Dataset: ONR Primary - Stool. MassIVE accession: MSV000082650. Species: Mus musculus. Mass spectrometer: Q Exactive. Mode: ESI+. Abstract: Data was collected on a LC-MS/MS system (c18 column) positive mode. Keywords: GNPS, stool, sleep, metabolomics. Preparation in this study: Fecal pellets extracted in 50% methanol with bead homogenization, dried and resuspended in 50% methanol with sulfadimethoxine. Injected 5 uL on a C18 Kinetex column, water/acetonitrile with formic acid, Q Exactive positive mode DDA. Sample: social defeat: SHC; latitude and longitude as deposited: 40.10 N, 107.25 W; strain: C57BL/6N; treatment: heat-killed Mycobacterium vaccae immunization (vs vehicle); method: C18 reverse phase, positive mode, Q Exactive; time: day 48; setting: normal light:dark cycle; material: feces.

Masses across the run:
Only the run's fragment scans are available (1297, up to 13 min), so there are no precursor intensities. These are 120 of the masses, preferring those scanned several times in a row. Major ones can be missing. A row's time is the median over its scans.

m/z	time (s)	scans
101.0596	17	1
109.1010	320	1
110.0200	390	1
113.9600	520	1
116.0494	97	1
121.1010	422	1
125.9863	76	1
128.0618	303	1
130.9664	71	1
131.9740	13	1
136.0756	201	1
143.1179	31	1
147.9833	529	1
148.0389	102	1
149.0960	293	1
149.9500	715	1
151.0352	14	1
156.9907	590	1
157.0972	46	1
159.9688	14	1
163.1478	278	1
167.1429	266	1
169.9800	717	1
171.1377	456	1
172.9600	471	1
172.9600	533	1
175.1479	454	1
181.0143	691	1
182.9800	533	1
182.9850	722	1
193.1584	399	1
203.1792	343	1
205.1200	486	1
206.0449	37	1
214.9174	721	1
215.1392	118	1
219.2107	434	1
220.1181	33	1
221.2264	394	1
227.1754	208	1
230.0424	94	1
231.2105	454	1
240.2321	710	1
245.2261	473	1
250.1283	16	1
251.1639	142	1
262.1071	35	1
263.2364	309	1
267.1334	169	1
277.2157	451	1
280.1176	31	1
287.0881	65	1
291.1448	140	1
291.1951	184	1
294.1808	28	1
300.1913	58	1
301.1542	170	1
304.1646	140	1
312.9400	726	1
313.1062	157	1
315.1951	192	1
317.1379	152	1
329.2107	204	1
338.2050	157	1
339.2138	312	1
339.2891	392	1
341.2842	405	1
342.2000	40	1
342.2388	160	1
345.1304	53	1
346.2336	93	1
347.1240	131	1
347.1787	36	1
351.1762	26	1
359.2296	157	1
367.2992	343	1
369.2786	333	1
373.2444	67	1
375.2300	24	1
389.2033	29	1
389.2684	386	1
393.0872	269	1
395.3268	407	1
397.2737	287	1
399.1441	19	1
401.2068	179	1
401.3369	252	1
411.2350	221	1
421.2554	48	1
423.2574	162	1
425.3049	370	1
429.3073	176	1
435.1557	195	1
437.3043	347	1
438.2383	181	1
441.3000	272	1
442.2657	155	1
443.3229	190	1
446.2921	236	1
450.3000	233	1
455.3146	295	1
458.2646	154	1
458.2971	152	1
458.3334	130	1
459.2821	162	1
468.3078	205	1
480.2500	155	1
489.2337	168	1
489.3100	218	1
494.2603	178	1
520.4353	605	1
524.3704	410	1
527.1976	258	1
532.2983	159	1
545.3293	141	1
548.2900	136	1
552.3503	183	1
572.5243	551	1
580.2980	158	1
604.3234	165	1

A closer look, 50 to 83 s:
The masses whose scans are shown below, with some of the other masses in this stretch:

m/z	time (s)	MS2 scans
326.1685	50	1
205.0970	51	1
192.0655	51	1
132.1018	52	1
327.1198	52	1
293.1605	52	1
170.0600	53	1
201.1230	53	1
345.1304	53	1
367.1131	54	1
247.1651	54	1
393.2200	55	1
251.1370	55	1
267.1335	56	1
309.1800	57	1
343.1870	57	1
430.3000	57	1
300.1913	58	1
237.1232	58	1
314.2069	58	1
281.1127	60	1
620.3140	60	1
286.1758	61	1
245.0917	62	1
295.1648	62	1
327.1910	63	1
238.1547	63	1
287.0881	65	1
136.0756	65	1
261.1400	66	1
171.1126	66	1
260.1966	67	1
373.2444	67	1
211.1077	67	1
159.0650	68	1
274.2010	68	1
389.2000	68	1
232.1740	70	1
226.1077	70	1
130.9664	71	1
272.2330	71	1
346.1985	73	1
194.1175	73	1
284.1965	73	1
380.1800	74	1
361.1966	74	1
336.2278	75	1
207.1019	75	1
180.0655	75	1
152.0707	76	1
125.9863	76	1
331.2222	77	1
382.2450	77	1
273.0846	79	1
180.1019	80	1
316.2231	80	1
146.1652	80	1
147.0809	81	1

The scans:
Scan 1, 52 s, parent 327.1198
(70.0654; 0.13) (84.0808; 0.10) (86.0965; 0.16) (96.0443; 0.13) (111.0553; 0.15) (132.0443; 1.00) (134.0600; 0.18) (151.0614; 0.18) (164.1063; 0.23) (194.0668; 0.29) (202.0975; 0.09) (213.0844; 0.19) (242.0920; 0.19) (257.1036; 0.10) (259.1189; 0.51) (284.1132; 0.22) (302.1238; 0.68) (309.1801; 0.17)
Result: Mass differences fit HNCO to 284.1132. By mass alone: 151.0614 C6H7N4O+, 111.0553 C5H7N2O+, 96.0443 C5H6NO+, 86.0965 C5H12N+, 84.0808 C5H10N+, 70.0654 C4H8N+.

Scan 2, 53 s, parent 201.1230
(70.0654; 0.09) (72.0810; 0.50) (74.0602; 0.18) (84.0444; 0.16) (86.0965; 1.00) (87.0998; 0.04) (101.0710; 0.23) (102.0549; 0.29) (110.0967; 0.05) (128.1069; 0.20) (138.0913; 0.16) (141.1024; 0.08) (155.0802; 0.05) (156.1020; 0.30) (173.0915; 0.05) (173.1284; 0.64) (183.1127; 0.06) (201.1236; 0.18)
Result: The ion is C9H17N2O3+. Confidence 1.00. Likely class: Carboxylic acids and derivatives.
Peak formulas, by exact mass: 70.0654 C4H8N+; 72.0810 C4H10N+; 74.0602 C3H8NO+; 84.0444 C4H6NO+; 86.0965 C5H12N+; 101.0710 C4H9N2O+; 102.0549 C4H8NO2+; 110.0967 C7H12N+; 128.1069 C7H14NO+; 138.0913 C8H12NO+; 141.1024 C7H13N2O+; 156.1020 C8H14NO2+; 173.0915 C7H13N2O3+; 173.1284 C8H17N2O2+; 183.1127 C9H15N2O2+; 201.1236 C9H17N2O3+ (precursor)

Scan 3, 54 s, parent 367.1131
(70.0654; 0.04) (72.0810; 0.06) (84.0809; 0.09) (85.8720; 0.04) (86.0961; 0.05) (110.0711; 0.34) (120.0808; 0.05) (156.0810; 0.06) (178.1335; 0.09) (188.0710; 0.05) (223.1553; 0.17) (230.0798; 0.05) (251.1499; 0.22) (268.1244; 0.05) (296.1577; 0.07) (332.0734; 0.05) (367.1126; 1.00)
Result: By mass alone: 156.0810 C11H10N+, 120.0808 C8H10N+, 110.0711 C5H8N3+, 86.0961 C5H12N+, 84.0809 C5H10N+, 72.0810 C4H10N+, 70.0654 C4H8N+.

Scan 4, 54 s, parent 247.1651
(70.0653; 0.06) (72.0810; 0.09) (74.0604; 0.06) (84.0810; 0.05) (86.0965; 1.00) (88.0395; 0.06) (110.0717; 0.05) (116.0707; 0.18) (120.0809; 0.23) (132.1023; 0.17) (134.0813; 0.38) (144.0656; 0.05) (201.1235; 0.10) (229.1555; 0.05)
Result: Likely formula C11H22N2O4 ([M+H]+, ion C11H23N2O4+). Confidence 0.99.
Structure candidates for C11H22N2O4 [M+H]+, most likely first: CC(C)CC(N)C(=O)NC(C(=O)O)C(C)CO (in silico) 8%; CCC(C)C(N)C(=O)NC(C(=O)O)C(C)CO (in silico) 5%; none of these 87%
Peak formulas, by exact mass: 70.0653 C4H8N+; 72.0810 C4H10N+; 74.0604 C3H8NO+; 84.0810 C5H10N+; 86.0965 C5H12N+; 88.0395 C3H6NO2+; 116.0707 C5H10NO2+; 120.0809 C8H10N+; 132.1023 C6H14NO2+; 134.0813 C5H12NO3+; 144.0656 C6H10NO3+; 201.1235 C9H17N2O3+; 229.1555 C11H21N2O3+

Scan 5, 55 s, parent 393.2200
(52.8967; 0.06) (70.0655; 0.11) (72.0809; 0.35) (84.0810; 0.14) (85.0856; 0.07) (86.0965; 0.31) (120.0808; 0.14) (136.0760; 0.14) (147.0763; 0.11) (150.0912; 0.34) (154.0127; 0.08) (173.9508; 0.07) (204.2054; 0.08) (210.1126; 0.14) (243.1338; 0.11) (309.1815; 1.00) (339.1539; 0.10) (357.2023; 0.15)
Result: By mass alone: 150.0912 C9H12NO+, 147.0763 C5H11N2O3+, 136.0760 C8H10NO+, 120.0808 C8H10N+, 86.0965 C5H12N+, 84.0810 C5H10N+, 72.0809 C4H10N+, 70.0655 C4H8N+.

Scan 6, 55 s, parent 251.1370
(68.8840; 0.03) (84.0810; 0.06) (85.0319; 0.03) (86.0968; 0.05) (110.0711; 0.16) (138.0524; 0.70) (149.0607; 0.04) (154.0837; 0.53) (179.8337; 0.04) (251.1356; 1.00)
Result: Likely formula C11H20N2O3 ([M+Na]+, ion C11H20N2NaO3+). Confidence 0.97. Likely class: Carboxylic acids and derivatives.
Structure candidates for C11H20N2O3 [M+Na]+, most likely first: Leucylproline, CC(C)CC(N)C(=O)N1CCCC1C(=O)O 20%; H-Ile-Pro-OH, CCC(C)C(N)C(=O)N1CCCC1C(=O)O 13%; Pro-ile, CCC(C)C(NC(=O)C1CCCN1)C(=O)O 5%; none of these 62%
Peak formulas, by exact mass: 84.0810 C5H10N+; 86.0968 C5H12N+; 138.0524 C5H9NNaO2+; 149.0607 C9H9O2+; 154.0837 C6H13NNaO2+; 251.1356 C11H20N2NaO3+ (precursor)

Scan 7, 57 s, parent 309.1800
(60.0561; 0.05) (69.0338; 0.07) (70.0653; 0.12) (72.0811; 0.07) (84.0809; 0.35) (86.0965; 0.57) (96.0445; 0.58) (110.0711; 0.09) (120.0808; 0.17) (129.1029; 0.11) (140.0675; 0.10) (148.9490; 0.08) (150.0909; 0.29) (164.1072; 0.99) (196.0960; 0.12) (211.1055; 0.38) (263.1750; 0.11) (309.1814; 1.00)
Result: Ion formula probably C16H25N2O4+. Confidence 0.76.
Peak formulas, by exact mass: 69.0338 C4H5O+; 70.0653 C4H8N+; 72.0811 C4H10N+; 84.0809 C5H10N+; 86.0965 C5H12N+; 96.0445 C5H6NO+; 120.0808 C8H10N+; 129.1029 C6H13N2O+; 150.0909 C9H12NO+; 164.1072 C10H14NO+; 196.0960 C10H14NO3+; 263.1750 C15H23N2O2+; 309.1814 C16H25N2O4+ (precursor)

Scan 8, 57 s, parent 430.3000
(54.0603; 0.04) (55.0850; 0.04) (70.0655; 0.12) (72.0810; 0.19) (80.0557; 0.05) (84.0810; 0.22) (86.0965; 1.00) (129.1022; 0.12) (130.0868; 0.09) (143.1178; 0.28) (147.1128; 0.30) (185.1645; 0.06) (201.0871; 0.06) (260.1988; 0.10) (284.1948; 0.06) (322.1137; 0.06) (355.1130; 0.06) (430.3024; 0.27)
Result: Likely formula C20H39N5O5 ([M+H]+, ion C20H40N5O5+). Confidence 0.96. Likely class: Polypeptides.
Peak formulas, by exact mass: 70.0655 C4H8N+; 72.0810 C4H10N+; 84.0810 C5H10N+; 86.0965 C5H12N+; 129.1022 C6H13N2O+; 130.0868 C6H12NO2+; 143.1178 C7H15N2O+; 147.1128 C6H15N2O2+; 185.1645 C10H21N2O+; 201.0871 C8H13N2O4+; 430.3024 C20H40N5O5+ (precursor)

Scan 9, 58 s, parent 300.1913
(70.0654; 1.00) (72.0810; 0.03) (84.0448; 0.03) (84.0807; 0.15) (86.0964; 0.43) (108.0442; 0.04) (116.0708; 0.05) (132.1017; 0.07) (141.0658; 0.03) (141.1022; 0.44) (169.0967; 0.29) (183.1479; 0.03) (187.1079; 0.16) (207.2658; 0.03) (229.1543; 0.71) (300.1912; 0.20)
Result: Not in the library, but it fragments like diprotin A (CCC(C)C(N)C(=O)N1CCCC1C(=O)NC(C(=O)O)C(C)CC) offset by -42.0470 = -C3H6. So [M+H]+ of C14H25N3O4. The link is tentative.
Peak formulas, by exact mass: 70.0654 C4H8N+; 72.0810 C4H10N+; 84.0448 C4H6NO+; 84.0807 C5H10N+; 86.0964 C5H12N+; 116.0708 C5H10NO2+; 132.1017 C6H14NO2+; 141.1022 C7H13N2O+; 169.0967 C8H13N2O2+; 187.1079 C8H15N2O3+; 229.1543 C11H21N2O3+; 300.1912 C14H26N3O4+ (precursor)

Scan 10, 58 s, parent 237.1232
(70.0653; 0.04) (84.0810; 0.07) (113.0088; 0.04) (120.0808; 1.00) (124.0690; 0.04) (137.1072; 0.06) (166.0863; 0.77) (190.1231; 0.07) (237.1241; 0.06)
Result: Likely formula C12H16N2O3 ([M+H]+, ion C12H17N2O3+). Confidence 0.98. Likely class: Carboxylic acids and derivatives.
Structure candidates for C12H16N2O3 [M+H]+, most likely first: Ala-phe, CC(N)C(=O)NC(Cc1ccccc1)C(=O)O 30%; none of these 70%
Peak formulas, by exact mass: 70.0653 C4H8N+; 84.0810 C5H10N+; 120.0808 C8H10N+; 137.1072 C8H13N2+; 166.0863 C9H12NO2+; 237.1241 C12H17N2O3+ (precursor)

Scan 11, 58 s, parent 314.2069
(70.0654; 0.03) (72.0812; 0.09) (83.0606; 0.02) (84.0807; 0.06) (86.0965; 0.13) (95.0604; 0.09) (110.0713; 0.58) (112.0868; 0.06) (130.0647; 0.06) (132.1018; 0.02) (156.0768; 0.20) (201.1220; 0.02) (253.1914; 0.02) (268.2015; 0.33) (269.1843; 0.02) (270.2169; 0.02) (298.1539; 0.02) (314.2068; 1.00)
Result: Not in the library, but it fragments like a known compound (CCCCCCCCC(=O)NC(Cc1c[nH]cn1)C(=O)O) offset by +18.0106 = +H2O. Ion formula C15H28N3O4+. Reads as water added: a hydrated form, or a less dehydrated ion of the same compound. The scaffold is a hypothesis.
Peak formulas, by exact mass: 70.0654 C4H8N+; 72.0812 C4H10N+; 83.0606 C4H7N2+; 84.0807 C5H10N+; 86.0965 C5H12N+; 95.0604 C5H7N2+; 110.0713 C5H8N3+; 112.0868 C5H10N3+; 156.0768 C6H10N3O2+; 253.1914 C14H25N2O2+; 268.2015 C14H26N3O2+; 270.2169 C14H28N3O2+; 314.2068 C15H28N3O4+ (precursor)

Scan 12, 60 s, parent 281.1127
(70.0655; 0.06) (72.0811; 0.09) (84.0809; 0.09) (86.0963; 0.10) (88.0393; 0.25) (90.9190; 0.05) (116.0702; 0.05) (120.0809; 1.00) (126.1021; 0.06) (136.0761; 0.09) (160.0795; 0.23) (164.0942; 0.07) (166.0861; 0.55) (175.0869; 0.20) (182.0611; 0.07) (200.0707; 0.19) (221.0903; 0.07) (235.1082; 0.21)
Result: Level 3: C13H16N2O5 | [M+H]+ | Asp-Phe or isomer | NC(CC(=O)O)C(O)=NC(Cc1ccccc1)C(=O)O.
Peak formulas, by exact mass: 88.0393 C3H6NO2+; 120.0809 C8H10N+; 166.0861 C9H12NO2+; 175.0869 C10H11N2O+; 200.0707 C12H10NO2+; 235.1082 C12H15N2O3+

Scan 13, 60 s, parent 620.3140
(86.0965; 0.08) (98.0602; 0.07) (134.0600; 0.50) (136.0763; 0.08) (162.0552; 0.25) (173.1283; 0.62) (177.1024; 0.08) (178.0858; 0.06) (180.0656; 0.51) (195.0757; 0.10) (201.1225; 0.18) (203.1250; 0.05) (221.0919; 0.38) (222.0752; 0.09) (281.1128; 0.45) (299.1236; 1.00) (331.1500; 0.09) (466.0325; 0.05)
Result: By mass alone: 173.1283 C8H17N2O2+, 136.0763 C8H10NO+, 98.0602 C5H8NO+, 86.0965 C5H12N+.

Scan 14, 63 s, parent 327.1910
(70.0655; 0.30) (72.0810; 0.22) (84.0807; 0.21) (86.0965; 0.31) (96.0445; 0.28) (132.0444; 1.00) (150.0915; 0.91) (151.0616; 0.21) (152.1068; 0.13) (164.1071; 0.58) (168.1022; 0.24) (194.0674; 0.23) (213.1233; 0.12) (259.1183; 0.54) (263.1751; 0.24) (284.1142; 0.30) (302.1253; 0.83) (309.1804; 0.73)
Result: Ion formula probably C16H27N2O5+. Confidence 0.77.
Peak formulas, by exact mass: 70.0655 C4H8N+; 72.0810 C4H10N+; 84.0807 C5H10N+; 86.0965 C5H12N+; 96.0445 C5H6NO+; 132.0444 C8H6NO+; 150.0915 C9H12NO+; 152.1068 C9H14NO+; 164.1071 C10H14NO+; 168.1022 C9H14NO2+; 213.1233 C10H17N2O3+; 263.1751 C15H23N2O2+; 309.1804 C16H25N2O4+

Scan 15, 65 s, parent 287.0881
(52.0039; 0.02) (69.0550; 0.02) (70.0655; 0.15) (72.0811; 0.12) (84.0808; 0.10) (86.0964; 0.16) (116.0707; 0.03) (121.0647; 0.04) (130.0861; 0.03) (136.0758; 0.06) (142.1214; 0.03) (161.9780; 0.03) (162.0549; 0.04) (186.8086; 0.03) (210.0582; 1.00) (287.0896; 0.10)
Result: Tentative formulas, best first: C12H19N2O2S2+, score 0.78. Top candidate: [M+H]+ of C12H18N2O2S2. Assuming C12H19N2O2S2+: fragments: 210.0582 C10H12NO2S+, 136.0758 C8H10NO+, 86.0964 C5H12N+, 84.0808 C5H10N+, 72.0811 C4H10N+, 70.0655 C4H8N+.

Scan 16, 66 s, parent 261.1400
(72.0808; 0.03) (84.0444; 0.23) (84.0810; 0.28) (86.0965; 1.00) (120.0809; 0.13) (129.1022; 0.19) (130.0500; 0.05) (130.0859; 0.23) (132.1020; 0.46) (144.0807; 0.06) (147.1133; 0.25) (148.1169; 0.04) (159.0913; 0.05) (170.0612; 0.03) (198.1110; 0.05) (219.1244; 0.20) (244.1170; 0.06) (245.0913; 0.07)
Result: By mass alone: 159.0913 C10H11N2+, 147.1133 C6H15N2O2+, 144.0807 C10H10N+, 132.1020 C6H14NO2+, 86.0965 C5H12N+, 84.0810 C5H10N+.

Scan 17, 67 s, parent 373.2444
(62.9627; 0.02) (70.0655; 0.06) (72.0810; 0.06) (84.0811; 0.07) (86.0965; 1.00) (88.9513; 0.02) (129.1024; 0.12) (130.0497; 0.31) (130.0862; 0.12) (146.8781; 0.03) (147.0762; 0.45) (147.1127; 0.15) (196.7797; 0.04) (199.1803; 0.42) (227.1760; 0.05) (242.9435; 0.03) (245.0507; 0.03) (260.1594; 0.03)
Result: Tentatively Ile-Ile-Gln, CCC(C)C(N)C(=O)NC(C(=O)NC(CCC(N)=O)C(=O)O)C(C)CC or a related isomer (C17H32N4O5, [M+H]+). Confidence 0.52.
Structure candidates for C17H32N4O5 [M+H]+, most likely first: Ile-Ile-Gln, CCC(C)C(N)C(=O)NC(C(=O)NC(CCC(N)=O)C(=O)O)C(C)CC 12%; Ile-Leu-Gln, CCC(C)C(N)C(=O)NC(CC(C)C)C(=O)NC(CCC(N)=O)C(=O)O 4%; Leu-Leu-Gln, CC(C)CC(N)C(=O)NC(CC(C)C)C(=O)NC(CCC(N)=O)C(=O)O 3%; none of these 81%
Peak formulas, by exact mass: 70.0655 C4H8N+; 72.0810 C4H10N+; 84.0811 C5H10N+; 86.0965 C5H12N+; 129.1024 C6H13N2O+; 130.0497 C5H8NO3+; 130.0862 C6H12NO2+; 147.0762 C5H11N2O3+; 147.1127 C6H15N2O2+; 199.1803 C11H23N2O+; 227.1760 C12H23N2O2+

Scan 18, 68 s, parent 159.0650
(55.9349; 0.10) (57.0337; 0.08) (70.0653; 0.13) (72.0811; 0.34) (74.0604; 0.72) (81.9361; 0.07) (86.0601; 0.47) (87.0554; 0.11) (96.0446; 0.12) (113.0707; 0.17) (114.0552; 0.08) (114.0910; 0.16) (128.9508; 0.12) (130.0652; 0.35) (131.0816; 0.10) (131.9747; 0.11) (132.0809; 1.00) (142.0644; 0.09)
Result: By mass alone: 114.0552 C5H8NO2+, 113.0707 C5H9N2O+, 96.0446 C5H6NO+, 87.0554 C3H7N2O+, 86.0601 C4H8NO+, 57.0337 C3H5O+.

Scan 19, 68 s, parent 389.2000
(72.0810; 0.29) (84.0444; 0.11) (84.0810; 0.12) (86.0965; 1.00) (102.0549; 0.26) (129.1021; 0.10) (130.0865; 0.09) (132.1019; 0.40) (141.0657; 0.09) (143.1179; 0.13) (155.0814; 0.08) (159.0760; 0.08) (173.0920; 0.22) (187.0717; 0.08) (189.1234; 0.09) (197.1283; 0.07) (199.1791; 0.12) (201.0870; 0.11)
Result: By mass alone: 173.0920 C7H13N2O3+, 159.0760 C6H11N2O3+, 155.0814 C7H11N2O2+, 143.1179 C7H15N2O+, 141.0657 C6H9N2O2+, 132.1019 C6H14NO2+, 130.0865 C6H12NO2+, 129.1021 C6H13N2O+, 102.0549 C4H8NO2+, 86.0965 C5H12N+, 84.0810 C5H10N+, 84.0444 C4H6NO+, 72.0810 C4H10N+.

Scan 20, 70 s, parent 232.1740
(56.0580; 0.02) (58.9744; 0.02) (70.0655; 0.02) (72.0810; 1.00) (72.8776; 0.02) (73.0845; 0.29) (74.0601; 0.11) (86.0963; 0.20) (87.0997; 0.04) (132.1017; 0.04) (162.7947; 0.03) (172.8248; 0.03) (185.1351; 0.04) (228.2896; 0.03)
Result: Tentatively H-Ile-Val-OH, CCC(C)C(N)C(=O)NC(C(=O)O)C(C)C or a related isomer (C11H22N2O3, [M+H]+). What was isolated is the M+1 isotope of that ion. Confidence 0.50.

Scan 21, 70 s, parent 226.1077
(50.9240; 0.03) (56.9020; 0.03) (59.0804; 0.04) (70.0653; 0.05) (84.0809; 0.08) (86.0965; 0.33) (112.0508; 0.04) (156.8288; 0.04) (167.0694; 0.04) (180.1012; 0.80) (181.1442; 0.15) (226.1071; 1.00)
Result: The ion is C11H16NO4+. This scan alone may not settle the call. Confidence 0.92.
Peak formulas, by exact mass: 70.0653 C4H8N+; 84.0809 C5H10N+; 86.0965 C5H12N+; 167.0694 C9H11O3+; 180.1012 C10H14NO2+; 226.1071 C11H16NO4+ (precursor)

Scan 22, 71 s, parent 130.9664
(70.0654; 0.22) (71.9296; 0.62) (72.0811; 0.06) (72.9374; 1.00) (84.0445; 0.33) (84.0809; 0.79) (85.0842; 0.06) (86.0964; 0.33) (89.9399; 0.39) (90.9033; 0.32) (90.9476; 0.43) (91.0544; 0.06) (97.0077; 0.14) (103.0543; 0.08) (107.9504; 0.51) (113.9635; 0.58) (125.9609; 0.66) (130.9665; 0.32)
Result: Reads as inorganic or metal-containing ion. Confidence 0.80.

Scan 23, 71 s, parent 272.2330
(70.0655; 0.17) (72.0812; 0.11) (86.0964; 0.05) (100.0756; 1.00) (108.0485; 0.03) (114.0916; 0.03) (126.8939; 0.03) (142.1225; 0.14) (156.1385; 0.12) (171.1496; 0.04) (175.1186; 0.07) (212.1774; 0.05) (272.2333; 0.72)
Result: Likely formula C14H29N3O2 ([M+H]+, ion C14H30N3O2+). Confidence 0.80.
Structure candidates for C14H29N3O2 [M+H]+, most likely first: CCCCC(=O)NCCCCNCCCNC(C)=O (in silico) 16%; CCCCC(=O)NCCCNCCCCNC(C)=O (in silico) 5%; none of these 79%
Peak formulas, by exact mass: 70.0655 C4H8N+; 72.0812 C4H10N+; 86.0964 C5H12N+; 100.0756 C5H10NO+; 142.1225 C8H16NO+; 156.1385 C9H18NO+; 272.2333 C14H30N3O2+ (precursor)

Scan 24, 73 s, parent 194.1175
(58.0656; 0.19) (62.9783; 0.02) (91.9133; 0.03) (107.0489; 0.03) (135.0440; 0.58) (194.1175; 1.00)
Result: [M]+ of C11H16NO2; best candidate, uncertain: (4-carboxyphenyl)methyl-trimethylazanium, C[N+](C)(C)Cc1ccc(C(=O)O)cc1. Confidence 0.58.
Structure candidates for C11H16NO2 [M]+, most likely first: (4-carboxyphenyl)methyl-trimethylazanium, C[N+](C)(C)Cc1ccc(C(=O)O)cc1 58%; (3-carboxyphenyl)methyl-trimethylazanium, C[N+](C)(C)Cc1cccc(C(=O)O)c1 6%; none of these 36%
Peak formulas, by exact mass: 58.0656 C3H8N+; 107.0489 C7H7O+; 135.0440 C8H7O2+; 194.1175 C11H16NO2+ (precursor)

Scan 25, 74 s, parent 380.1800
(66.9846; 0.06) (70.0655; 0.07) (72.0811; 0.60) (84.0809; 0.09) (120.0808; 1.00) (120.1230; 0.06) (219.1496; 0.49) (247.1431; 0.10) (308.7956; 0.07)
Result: Tentatively Val-Phe-Asp, CC(C)C(N)C(=O)NC(Cc1ccccc1)C(=O)NC(CC(=O)O)C(=O)O or a related isomer (C18H25N3O6, [M+H]+). Confidence 0.63. Likely class: Polypeptides.
Peak formulas, by exact mass: 70.0655 C4H8N+; 72.0811 C4H10N+; 84.0809 C5H10N+; 120.0808 C8H10N+; 219.1496 C13H19N2O+; 247.1431 C14H19N2O2+

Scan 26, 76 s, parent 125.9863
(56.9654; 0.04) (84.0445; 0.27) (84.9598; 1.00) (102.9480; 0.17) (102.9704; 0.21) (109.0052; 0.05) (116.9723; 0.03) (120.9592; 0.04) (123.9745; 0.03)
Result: Reads as calcium adduct ion (CaC3H4NO2+). Confidence 0.65.

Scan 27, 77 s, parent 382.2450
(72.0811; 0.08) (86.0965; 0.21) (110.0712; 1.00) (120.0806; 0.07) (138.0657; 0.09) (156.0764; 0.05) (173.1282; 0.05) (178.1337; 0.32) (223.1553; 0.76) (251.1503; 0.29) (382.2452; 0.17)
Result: Likely formula C18H31N5O4 ([M+H]+, ion C18H32N5O4+). Confidence 0.99. Likely class: Polypeptides.
Structure candidates for C18H31N5O4 [M+H]+, most likely first: CC(C)CC(NC(=O)C(CC(C)C)NC(=O)C(N)Cc1cnc[nH]1)C(=O)O 16%; CCC(C)C(NC(=O)C(CC(C)C)NC(=O)C(N)Cc1cnc[nH]1)C(=O)O 8%; CCC(C)C(NC(=O)C(NC(=O)C(N)Cc1cnc[nH]1)C(C)CC)C(=O)O 8%; CCC(C)C(NC(=O)C(N)Cc1cnc[nH]1)C(=O)NC(CC(C)C)C(=O)O 6%; none of these 62%
Peak formulas, by exact mass: 72.0811 C4H10N+; 86.0965 C5H12N+; 110.0712 C5H8N3+; 120.0806 C8H10N+; 138.0657 C6H8N3O+; 156.0764 C6H10N3O2+; 173.1282 C8H17N2O2+; 178.1337 C10H16N3+; 223.1553 C11H19N4O+; 251.1503 C12H19N4O2+; 382.2452 C18H32N5O4+ (precursor)

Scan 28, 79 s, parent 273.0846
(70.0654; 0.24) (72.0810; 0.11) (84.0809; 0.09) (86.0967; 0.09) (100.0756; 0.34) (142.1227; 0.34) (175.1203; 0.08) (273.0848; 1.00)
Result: Ion formula probably C12H14N2NaO4+. This ion alone may not settle the call. Confidence 0.89.
Peak formulas, by exact mass: 70.0654 C4H8N+; 72.0810 C4H10N+; 84.0809 C5H10N+; 100.0756 C5H10NO+; 273.0848 C12H14N2NaO4+ (precursor)

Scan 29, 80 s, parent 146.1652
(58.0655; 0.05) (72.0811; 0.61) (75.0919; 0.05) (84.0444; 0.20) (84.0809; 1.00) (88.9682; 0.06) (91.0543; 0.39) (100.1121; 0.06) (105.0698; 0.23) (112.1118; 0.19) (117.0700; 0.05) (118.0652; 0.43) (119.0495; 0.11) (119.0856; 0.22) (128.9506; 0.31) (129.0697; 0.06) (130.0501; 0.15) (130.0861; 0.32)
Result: Likely spermidine, NCCCCNCCCN (C7H19N3, [M+H]+). Some main peaks are unassigned, so the spectrum may be mixed.

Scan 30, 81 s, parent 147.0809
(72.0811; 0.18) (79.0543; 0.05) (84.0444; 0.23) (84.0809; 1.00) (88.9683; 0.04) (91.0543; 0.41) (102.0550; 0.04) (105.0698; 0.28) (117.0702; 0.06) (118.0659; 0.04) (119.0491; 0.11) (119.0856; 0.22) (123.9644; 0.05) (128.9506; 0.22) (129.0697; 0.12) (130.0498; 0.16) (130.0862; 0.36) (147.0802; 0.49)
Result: Mass differences fit H2O to 129.0697, CO to 119.0856, C2H4 to 119.0491, C2H2O to 105.0698. By mass alone: 129.0697 C10H9+, 119.0856 C9H11+, 117.0702 C9H9+, 105.0698 C8H9+, 91.0543 C7H7+, 84.0809 C5H10N+, 79.0543 C6H7+, 72.0811 C4H10N+.

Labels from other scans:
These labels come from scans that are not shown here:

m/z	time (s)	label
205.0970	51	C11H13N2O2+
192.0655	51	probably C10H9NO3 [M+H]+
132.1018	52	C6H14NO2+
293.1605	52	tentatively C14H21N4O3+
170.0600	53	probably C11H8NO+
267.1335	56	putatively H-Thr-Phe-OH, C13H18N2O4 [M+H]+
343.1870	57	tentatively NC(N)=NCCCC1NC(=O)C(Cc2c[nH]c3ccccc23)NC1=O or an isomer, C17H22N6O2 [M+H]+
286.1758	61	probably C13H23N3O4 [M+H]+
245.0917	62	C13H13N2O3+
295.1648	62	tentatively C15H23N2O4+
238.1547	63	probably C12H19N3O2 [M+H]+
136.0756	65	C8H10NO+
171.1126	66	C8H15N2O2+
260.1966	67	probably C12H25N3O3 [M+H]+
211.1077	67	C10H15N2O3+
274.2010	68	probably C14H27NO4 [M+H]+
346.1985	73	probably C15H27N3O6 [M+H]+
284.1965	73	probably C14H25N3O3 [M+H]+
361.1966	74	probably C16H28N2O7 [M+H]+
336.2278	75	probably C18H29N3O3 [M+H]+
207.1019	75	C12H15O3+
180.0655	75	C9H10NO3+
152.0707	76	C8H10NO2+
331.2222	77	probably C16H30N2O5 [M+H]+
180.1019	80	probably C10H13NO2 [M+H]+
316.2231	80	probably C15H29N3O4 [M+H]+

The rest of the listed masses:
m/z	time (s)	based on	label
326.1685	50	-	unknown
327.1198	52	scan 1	unknown
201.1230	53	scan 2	C9H17N2O3+
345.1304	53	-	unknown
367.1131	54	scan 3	unknown
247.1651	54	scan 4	probably C11H22N2O4 [M+H]+
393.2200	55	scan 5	unknown
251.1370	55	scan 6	probably C11H20N2O3 [M+Na]+
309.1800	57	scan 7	tentatively C16H25N2O4+
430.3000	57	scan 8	probably C20H39N5O5 [M+H]+
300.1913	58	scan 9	probably C14H25N3O4 [M+H]+
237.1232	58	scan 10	probably C12H16N2O3 [M+H]+
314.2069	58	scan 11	C15H28N3O4+
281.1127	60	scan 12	tentatively Asp-Phe or an isomer, C13H16N2O5 [M+H]+
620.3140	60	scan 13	unknown
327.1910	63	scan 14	tentatively C16H27N2O5+
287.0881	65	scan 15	unknown
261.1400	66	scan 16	unknown
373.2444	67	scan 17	tentatively Ile-Ile-Gln or an isomer, C17H32N4O5 [M+H]+
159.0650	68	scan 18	unknown
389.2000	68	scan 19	unknown
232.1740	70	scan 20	perhaps an isotope peak of C11H23N2O3+
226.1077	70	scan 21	probably C11H16NO4+
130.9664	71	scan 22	probably an inorganic or metal-containing ion
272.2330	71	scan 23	probably C14H29N3O2 [M+H]+
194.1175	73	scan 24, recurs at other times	tentatively (4-carboxyphenyl)methyl-trimethylazanium, C11H16NO2 [M]+, usually a lab contaminant (perhaps background, or a peak's tail)
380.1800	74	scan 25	tentatively Val-Phe-Asp or an isomer, C18H25N3O6 [M+H]+
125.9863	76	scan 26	probably a calcium adduct ion
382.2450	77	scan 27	probably C18H31N5O4 [M+H]+
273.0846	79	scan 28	tentatively C12H14N2NaO4+
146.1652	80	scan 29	likely spermidine, C7H19N3 [M+H]+ (the spectrum may be mixed)
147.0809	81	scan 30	unknown